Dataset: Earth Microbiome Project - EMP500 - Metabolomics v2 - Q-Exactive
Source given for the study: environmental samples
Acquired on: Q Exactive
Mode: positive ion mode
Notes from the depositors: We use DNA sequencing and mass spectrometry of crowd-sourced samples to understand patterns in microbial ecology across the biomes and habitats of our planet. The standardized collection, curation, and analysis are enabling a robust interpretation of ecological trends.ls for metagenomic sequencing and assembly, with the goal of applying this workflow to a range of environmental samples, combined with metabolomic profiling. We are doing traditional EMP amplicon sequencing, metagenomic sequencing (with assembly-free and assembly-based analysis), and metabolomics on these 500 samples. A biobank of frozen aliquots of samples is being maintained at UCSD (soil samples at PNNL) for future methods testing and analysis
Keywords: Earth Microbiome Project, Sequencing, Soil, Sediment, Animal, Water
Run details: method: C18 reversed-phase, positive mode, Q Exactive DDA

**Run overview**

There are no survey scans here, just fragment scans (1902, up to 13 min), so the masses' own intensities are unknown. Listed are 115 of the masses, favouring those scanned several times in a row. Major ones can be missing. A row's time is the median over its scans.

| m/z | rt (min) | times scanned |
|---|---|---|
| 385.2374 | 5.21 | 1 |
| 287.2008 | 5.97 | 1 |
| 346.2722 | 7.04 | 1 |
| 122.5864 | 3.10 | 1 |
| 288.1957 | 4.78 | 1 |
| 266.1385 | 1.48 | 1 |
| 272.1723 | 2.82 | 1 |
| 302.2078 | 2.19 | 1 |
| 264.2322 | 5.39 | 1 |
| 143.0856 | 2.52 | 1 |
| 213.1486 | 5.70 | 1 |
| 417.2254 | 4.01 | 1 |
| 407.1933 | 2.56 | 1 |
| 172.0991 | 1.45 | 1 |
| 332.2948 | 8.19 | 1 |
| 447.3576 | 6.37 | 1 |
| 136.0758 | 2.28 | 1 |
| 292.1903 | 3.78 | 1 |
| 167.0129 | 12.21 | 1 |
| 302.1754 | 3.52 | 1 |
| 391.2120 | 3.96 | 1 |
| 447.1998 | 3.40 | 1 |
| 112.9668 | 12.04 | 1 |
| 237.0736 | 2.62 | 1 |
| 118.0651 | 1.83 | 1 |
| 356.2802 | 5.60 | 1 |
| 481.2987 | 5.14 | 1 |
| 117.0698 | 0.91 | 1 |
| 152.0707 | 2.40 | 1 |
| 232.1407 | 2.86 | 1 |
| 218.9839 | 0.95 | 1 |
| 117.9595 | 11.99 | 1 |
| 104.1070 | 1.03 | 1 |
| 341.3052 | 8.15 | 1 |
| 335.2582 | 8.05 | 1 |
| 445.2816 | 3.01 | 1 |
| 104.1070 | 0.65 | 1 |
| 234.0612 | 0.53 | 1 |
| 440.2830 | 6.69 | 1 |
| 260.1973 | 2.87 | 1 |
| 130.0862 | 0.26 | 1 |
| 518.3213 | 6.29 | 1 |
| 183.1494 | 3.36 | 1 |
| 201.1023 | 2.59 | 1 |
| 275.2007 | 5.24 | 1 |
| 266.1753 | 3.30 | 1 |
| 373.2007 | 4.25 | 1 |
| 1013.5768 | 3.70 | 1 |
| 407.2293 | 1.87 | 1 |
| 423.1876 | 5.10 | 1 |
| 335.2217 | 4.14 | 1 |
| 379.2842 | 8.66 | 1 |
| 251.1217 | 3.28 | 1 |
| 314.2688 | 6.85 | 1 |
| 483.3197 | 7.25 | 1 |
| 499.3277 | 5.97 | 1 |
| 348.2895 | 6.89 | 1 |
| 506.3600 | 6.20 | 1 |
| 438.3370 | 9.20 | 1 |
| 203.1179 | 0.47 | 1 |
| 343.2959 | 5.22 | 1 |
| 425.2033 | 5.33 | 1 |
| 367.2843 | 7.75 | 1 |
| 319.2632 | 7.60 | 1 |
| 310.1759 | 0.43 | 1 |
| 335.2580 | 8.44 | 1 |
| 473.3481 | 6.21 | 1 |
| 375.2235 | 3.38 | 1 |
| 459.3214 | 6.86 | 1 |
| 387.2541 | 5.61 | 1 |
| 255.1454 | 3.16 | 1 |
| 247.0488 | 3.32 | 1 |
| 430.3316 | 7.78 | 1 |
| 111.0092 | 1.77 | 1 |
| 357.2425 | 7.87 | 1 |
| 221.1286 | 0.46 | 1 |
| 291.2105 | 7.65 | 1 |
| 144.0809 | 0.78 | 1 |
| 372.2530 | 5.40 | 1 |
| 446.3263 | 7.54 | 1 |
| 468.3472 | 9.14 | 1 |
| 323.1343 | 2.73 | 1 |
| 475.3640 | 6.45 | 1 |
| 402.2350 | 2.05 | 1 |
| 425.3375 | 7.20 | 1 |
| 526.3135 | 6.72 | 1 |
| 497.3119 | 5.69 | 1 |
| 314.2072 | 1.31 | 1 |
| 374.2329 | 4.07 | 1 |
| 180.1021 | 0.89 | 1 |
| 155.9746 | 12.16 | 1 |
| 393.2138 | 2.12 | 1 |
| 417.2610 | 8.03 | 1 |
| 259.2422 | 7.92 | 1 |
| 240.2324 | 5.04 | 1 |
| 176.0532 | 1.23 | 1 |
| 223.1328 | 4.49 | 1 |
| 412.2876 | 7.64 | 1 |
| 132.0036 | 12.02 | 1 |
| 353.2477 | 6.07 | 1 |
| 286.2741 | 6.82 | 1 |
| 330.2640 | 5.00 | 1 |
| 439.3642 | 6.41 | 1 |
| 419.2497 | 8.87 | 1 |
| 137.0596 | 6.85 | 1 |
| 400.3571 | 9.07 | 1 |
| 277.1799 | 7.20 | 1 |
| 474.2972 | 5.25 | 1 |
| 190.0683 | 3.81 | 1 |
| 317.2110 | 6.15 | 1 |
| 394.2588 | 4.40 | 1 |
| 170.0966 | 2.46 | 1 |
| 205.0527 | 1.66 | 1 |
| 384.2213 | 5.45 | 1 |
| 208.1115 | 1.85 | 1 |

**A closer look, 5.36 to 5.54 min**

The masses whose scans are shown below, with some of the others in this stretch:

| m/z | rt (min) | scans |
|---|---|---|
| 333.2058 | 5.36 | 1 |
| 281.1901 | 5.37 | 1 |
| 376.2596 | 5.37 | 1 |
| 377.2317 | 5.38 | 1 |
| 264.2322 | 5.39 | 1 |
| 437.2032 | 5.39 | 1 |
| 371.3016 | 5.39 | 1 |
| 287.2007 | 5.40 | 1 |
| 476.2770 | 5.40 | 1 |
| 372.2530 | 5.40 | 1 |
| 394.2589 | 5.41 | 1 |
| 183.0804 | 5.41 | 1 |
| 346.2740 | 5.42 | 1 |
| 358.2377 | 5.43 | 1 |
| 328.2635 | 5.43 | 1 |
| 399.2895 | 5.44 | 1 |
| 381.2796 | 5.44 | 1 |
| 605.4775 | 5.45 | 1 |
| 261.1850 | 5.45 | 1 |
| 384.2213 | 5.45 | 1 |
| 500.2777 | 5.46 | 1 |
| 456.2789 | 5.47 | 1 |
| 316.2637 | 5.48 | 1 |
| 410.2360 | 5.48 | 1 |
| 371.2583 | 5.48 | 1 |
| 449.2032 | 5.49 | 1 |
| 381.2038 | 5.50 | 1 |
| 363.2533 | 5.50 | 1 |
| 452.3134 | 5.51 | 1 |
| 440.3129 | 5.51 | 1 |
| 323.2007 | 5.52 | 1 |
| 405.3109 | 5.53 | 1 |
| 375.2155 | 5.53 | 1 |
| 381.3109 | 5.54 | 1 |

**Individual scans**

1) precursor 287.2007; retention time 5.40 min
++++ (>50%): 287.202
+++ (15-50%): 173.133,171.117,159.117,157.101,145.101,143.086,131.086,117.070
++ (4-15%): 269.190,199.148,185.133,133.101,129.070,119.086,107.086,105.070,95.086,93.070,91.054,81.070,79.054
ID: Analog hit: FA 20:5;O | [M+H-H2O]+ | delta -14.0157 | -CH2. Ion formula C19H27O2+. The scaffold is a hypothesis.

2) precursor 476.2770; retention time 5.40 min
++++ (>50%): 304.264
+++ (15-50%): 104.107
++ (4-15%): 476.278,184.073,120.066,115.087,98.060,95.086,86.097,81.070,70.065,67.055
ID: Tentatively GP-NAE 18:3, CCC=CCC=CCC=CCCCCCCCC(=O)NCCOP(=O)(O)OCC(O)CO or a related isomer (C23H42NO7P, [M+H]+). Estimated probability 0.65.

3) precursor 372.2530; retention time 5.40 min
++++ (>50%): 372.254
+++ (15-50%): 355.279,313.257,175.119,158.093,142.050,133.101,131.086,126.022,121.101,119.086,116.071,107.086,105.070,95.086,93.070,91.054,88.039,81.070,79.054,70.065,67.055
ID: Ion formula probably C23H34NO3+. Estimated probability 0.80.

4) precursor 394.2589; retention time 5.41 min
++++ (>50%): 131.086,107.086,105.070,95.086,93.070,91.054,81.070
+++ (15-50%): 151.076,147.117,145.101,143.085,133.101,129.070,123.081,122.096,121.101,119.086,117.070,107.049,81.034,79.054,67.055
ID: Composition C22H36NO5+; not identified further. Estimated probability 1.00.

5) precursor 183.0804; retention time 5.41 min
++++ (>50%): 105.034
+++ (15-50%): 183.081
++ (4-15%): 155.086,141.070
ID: Composition C13H11O+; not identified further. Estimated probability 1.00. Likely class: Benzene and substituted derivatives.

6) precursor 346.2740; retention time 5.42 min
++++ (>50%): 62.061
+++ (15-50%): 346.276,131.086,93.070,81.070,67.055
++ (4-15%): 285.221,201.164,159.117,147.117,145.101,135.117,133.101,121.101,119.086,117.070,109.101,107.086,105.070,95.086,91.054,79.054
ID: Level 3: NAE 20:5 | C22H35NO2 | [M+H]+. Double-bond position and branching are not determined.

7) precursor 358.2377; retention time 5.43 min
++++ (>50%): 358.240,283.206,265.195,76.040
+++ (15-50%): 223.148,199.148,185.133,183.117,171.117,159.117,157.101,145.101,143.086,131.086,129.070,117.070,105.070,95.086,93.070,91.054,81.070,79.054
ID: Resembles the [M+H]+ spectrum of FA 22:6 amide of glycine (m/z 386.2690); the precursor differs by -C2H4. So [M+H]+ of C22H31NO3. Suggests C2H4 fewer (chain two carbons shorter). The scaffold is a hypothesis.

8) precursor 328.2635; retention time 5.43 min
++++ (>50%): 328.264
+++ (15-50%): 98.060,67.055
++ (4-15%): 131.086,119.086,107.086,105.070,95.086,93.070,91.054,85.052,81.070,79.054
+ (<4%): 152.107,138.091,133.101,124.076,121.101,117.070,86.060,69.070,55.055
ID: Elutes with scan 6, and together they fit one molecule, C22H35NO2, as [M+H]+ there and [M+H-H2O]+ here. The ion is then C22H34NO+.

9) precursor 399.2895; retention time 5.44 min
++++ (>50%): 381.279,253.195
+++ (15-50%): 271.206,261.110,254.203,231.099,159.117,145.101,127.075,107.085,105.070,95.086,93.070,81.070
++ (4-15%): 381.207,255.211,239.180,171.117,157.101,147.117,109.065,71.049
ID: Composition C26H39O3+; not identified further. Estimated probability 1.00. Likely class: Steroids and steroid derivatives.

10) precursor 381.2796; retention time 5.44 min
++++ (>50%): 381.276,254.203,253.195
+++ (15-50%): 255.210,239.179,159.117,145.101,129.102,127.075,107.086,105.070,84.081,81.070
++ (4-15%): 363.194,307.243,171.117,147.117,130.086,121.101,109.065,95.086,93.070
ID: By mass alone: 129.102 C6H13N2O+, 127.075 C7H11O2+, 107.086 C8H11+, 84.081 C5H10N+, 81.070 C6H9+. Commonly read as 84.081 (lysine or pipecolate immonium), though other structures fit. No confident formula. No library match.

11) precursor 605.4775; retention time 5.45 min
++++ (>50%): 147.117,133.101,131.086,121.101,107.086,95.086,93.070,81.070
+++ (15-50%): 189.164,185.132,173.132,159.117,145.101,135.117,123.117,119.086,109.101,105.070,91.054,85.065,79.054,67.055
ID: Ion formula probably C37H65O6+. Estimated probability 0.53.

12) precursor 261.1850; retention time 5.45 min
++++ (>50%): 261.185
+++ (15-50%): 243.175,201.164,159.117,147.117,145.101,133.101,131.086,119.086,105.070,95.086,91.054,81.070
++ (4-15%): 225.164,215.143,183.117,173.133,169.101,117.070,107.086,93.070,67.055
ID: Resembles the [M+H-H2O]+ spectrum of FA 20:4;O (m/z 303.2319); the precursor differs by -C3H6. Ion formula C17H25O2+. The link is tentative.

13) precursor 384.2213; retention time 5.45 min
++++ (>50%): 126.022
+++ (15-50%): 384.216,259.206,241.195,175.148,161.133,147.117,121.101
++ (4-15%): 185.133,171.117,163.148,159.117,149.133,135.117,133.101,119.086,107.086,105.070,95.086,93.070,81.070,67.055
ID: A weak lead: FA 18:4 amide of taurine, C20H33NO4S, [M+H]+. Estimated probability 0.60.

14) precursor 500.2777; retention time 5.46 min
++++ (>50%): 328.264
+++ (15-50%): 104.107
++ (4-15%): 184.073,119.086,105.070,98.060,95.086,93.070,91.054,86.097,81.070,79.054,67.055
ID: Tentatively CCC=CCC=CCC=CCC=CCC=CCCCC(=O)NCCOP(=O)(O)OCC(O)CO or a related isomer (C25H42NO7P, [M+H]+). Estimated probability 0.66.

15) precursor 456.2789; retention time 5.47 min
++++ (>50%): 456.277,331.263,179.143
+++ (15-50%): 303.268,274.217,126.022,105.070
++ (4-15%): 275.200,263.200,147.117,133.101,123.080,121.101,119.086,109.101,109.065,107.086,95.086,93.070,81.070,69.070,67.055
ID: Ion C24H42NO5S+, likely [M+H]+ of C24H41NO5S; structure open. Estimated probability 0.75.
Candidates for C24H41NO5S [M+H]+, with the chance of each:
  CCCCCc1oc(C=CCCCCCCCCC(=O)NCCS(=O)(=O)O)c(C)c1C (in silico): 22%
  something else: 78%

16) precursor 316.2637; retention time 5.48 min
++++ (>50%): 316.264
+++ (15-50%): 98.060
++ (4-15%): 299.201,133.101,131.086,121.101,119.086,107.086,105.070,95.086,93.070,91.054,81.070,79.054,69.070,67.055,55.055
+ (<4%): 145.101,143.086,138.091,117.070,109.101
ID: Composition C21H34NO+; not identified further. Estimated probability 0.96.

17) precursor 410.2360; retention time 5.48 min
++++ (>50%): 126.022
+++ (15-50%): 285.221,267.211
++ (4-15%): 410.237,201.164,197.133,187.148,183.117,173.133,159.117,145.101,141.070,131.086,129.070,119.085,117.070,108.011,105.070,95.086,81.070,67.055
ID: C22H35NO4S, seen as [M+H]+: FA 20:5 amide of taurine. The chain is known only by its carbons and double bonds.

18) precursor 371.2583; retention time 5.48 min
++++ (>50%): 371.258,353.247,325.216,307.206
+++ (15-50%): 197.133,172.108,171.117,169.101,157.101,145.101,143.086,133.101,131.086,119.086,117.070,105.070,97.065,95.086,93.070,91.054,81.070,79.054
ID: Mass differences fit H2O to 353.247, C2H6O to 325.216. A weak lead: FA 22:6;O2 ethyl ester, C24H36O4, [M+H-H2O]+. Estimated probability 0.74.

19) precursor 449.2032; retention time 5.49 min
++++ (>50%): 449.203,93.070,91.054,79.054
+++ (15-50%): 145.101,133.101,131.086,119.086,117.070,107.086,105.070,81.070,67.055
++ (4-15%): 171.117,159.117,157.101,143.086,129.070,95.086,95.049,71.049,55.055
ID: By mass alone: 105.070 C8H9+, 93.070 C7H9+, 91.054 C7H7+, 79.054 C6H7+, 67.055 C5H7+. Commonly read as 91.054 (benzyl or tropylium), though other structures fit. Formula candidates: C20H33O11+ 0.43. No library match.

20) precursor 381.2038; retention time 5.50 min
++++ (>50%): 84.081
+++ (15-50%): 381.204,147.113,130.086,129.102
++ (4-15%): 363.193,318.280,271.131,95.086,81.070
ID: Mass differences fit H2O to 363.193. By mass alone: 147.113 C6H15N2O2+, 130.086 C6H12NO2+, 129.102 C6H13N2O+, 84.081 C5H10N+. Commonly read as 84.081 (lysine or pipecolate immonium), though other structures fit. Formula candidates: C20H25N6O2+ 0.68. Top candidate: [M+H]+ of C20H24N6O2. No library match.

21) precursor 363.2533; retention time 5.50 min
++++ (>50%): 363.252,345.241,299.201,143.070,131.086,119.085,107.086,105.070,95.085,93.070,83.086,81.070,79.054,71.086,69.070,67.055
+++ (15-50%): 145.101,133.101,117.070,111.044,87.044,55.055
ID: Composition C22H35O4+; not identified further. Estimated probability 1.00.

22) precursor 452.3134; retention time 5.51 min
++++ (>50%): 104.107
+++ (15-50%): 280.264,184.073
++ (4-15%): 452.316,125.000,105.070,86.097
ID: Ion C22H47NO6P+, likely [M+H]+ of C22H46NO6P; structure open. Estimated probability 0.78.

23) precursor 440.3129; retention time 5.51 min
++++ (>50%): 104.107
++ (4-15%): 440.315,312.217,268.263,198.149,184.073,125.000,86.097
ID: Ion C21H47NO6P+, likely [M+H]+ of C21H46NO6P; structure open. Estimated probability 0.96.

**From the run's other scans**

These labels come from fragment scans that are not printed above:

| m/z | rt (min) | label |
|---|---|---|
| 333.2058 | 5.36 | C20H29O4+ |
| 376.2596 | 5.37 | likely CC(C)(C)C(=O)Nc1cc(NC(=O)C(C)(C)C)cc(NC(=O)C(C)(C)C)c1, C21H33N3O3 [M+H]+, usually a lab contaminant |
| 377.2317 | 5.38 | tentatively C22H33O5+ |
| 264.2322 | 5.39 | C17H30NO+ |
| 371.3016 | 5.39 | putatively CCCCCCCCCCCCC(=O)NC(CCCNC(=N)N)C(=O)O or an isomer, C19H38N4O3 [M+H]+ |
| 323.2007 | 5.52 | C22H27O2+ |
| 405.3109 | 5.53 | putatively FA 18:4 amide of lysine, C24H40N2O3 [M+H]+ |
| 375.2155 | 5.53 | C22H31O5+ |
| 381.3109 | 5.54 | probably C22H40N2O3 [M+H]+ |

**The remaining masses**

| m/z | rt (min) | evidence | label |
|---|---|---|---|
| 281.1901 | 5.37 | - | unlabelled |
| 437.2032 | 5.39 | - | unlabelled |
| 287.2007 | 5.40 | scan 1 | C19H27O2+ |
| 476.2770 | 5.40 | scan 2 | tentatively GP-NAE 18:3 or an isomer, C23H42NO7P [M+H]+ |
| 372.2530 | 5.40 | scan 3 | tentatively C23H34NO3+ |
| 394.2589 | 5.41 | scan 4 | C22H36NO5+ |
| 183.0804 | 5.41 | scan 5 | C13H11O+ |
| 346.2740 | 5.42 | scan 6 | NAE 20:5, C22H35NO2 [M+H]+ |
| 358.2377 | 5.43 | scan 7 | probably C22H31NO3 [M+H]+ |
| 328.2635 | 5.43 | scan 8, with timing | probably [M+H-H2O]+ of the molecule that gives 346.2740 (NAE 20:5) |
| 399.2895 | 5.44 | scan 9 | C26H39O3+ |
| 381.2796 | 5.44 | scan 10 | unlabelled |
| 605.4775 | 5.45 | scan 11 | tentatively C37H65O6+ |
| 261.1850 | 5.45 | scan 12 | C17H25O2+ |
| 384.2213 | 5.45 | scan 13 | tentatively FA 18:4 amide of taurine, C20H33NO4S [M+H]+ |
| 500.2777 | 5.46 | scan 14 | tentatively CCC=CCC=CCC=CCC=CCC=CCCCC(=O)NCCOP(=O)(O)OCC(O)CO or an isomer, C25H42NO7P [M+H]+ |
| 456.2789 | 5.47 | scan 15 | probably C24H41NO5S [M+H]+ |
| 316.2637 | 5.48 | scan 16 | C21H34NO+ |
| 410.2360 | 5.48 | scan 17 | putatively FA 20:5 amide of taurine, C22H35NO4S [M+H]+ |
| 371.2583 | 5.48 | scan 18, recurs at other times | tentatively FA 22:6;O2 ethyl ester, C24H36O4 [M+H-H2O]+ (perhaps background, or a peak's tail) |
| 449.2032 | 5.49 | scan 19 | unlabelled |
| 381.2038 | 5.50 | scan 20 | unlabelled |
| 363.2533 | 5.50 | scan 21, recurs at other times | C22H35O4+ (perhaps background, or a peak's tail) |
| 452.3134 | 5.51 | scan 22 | probably C22H46NO6P [M+H]+ |
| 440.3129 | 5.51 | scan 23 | probably C21H46NO6P [M+H]+ |

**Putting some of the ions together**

- At 5.42 min, 2 masses probably come from one molecule, NAE 20:5 (C22H35NO2): 346.2740 [M+H]+ and 328.2635 [M+H-H2O]+.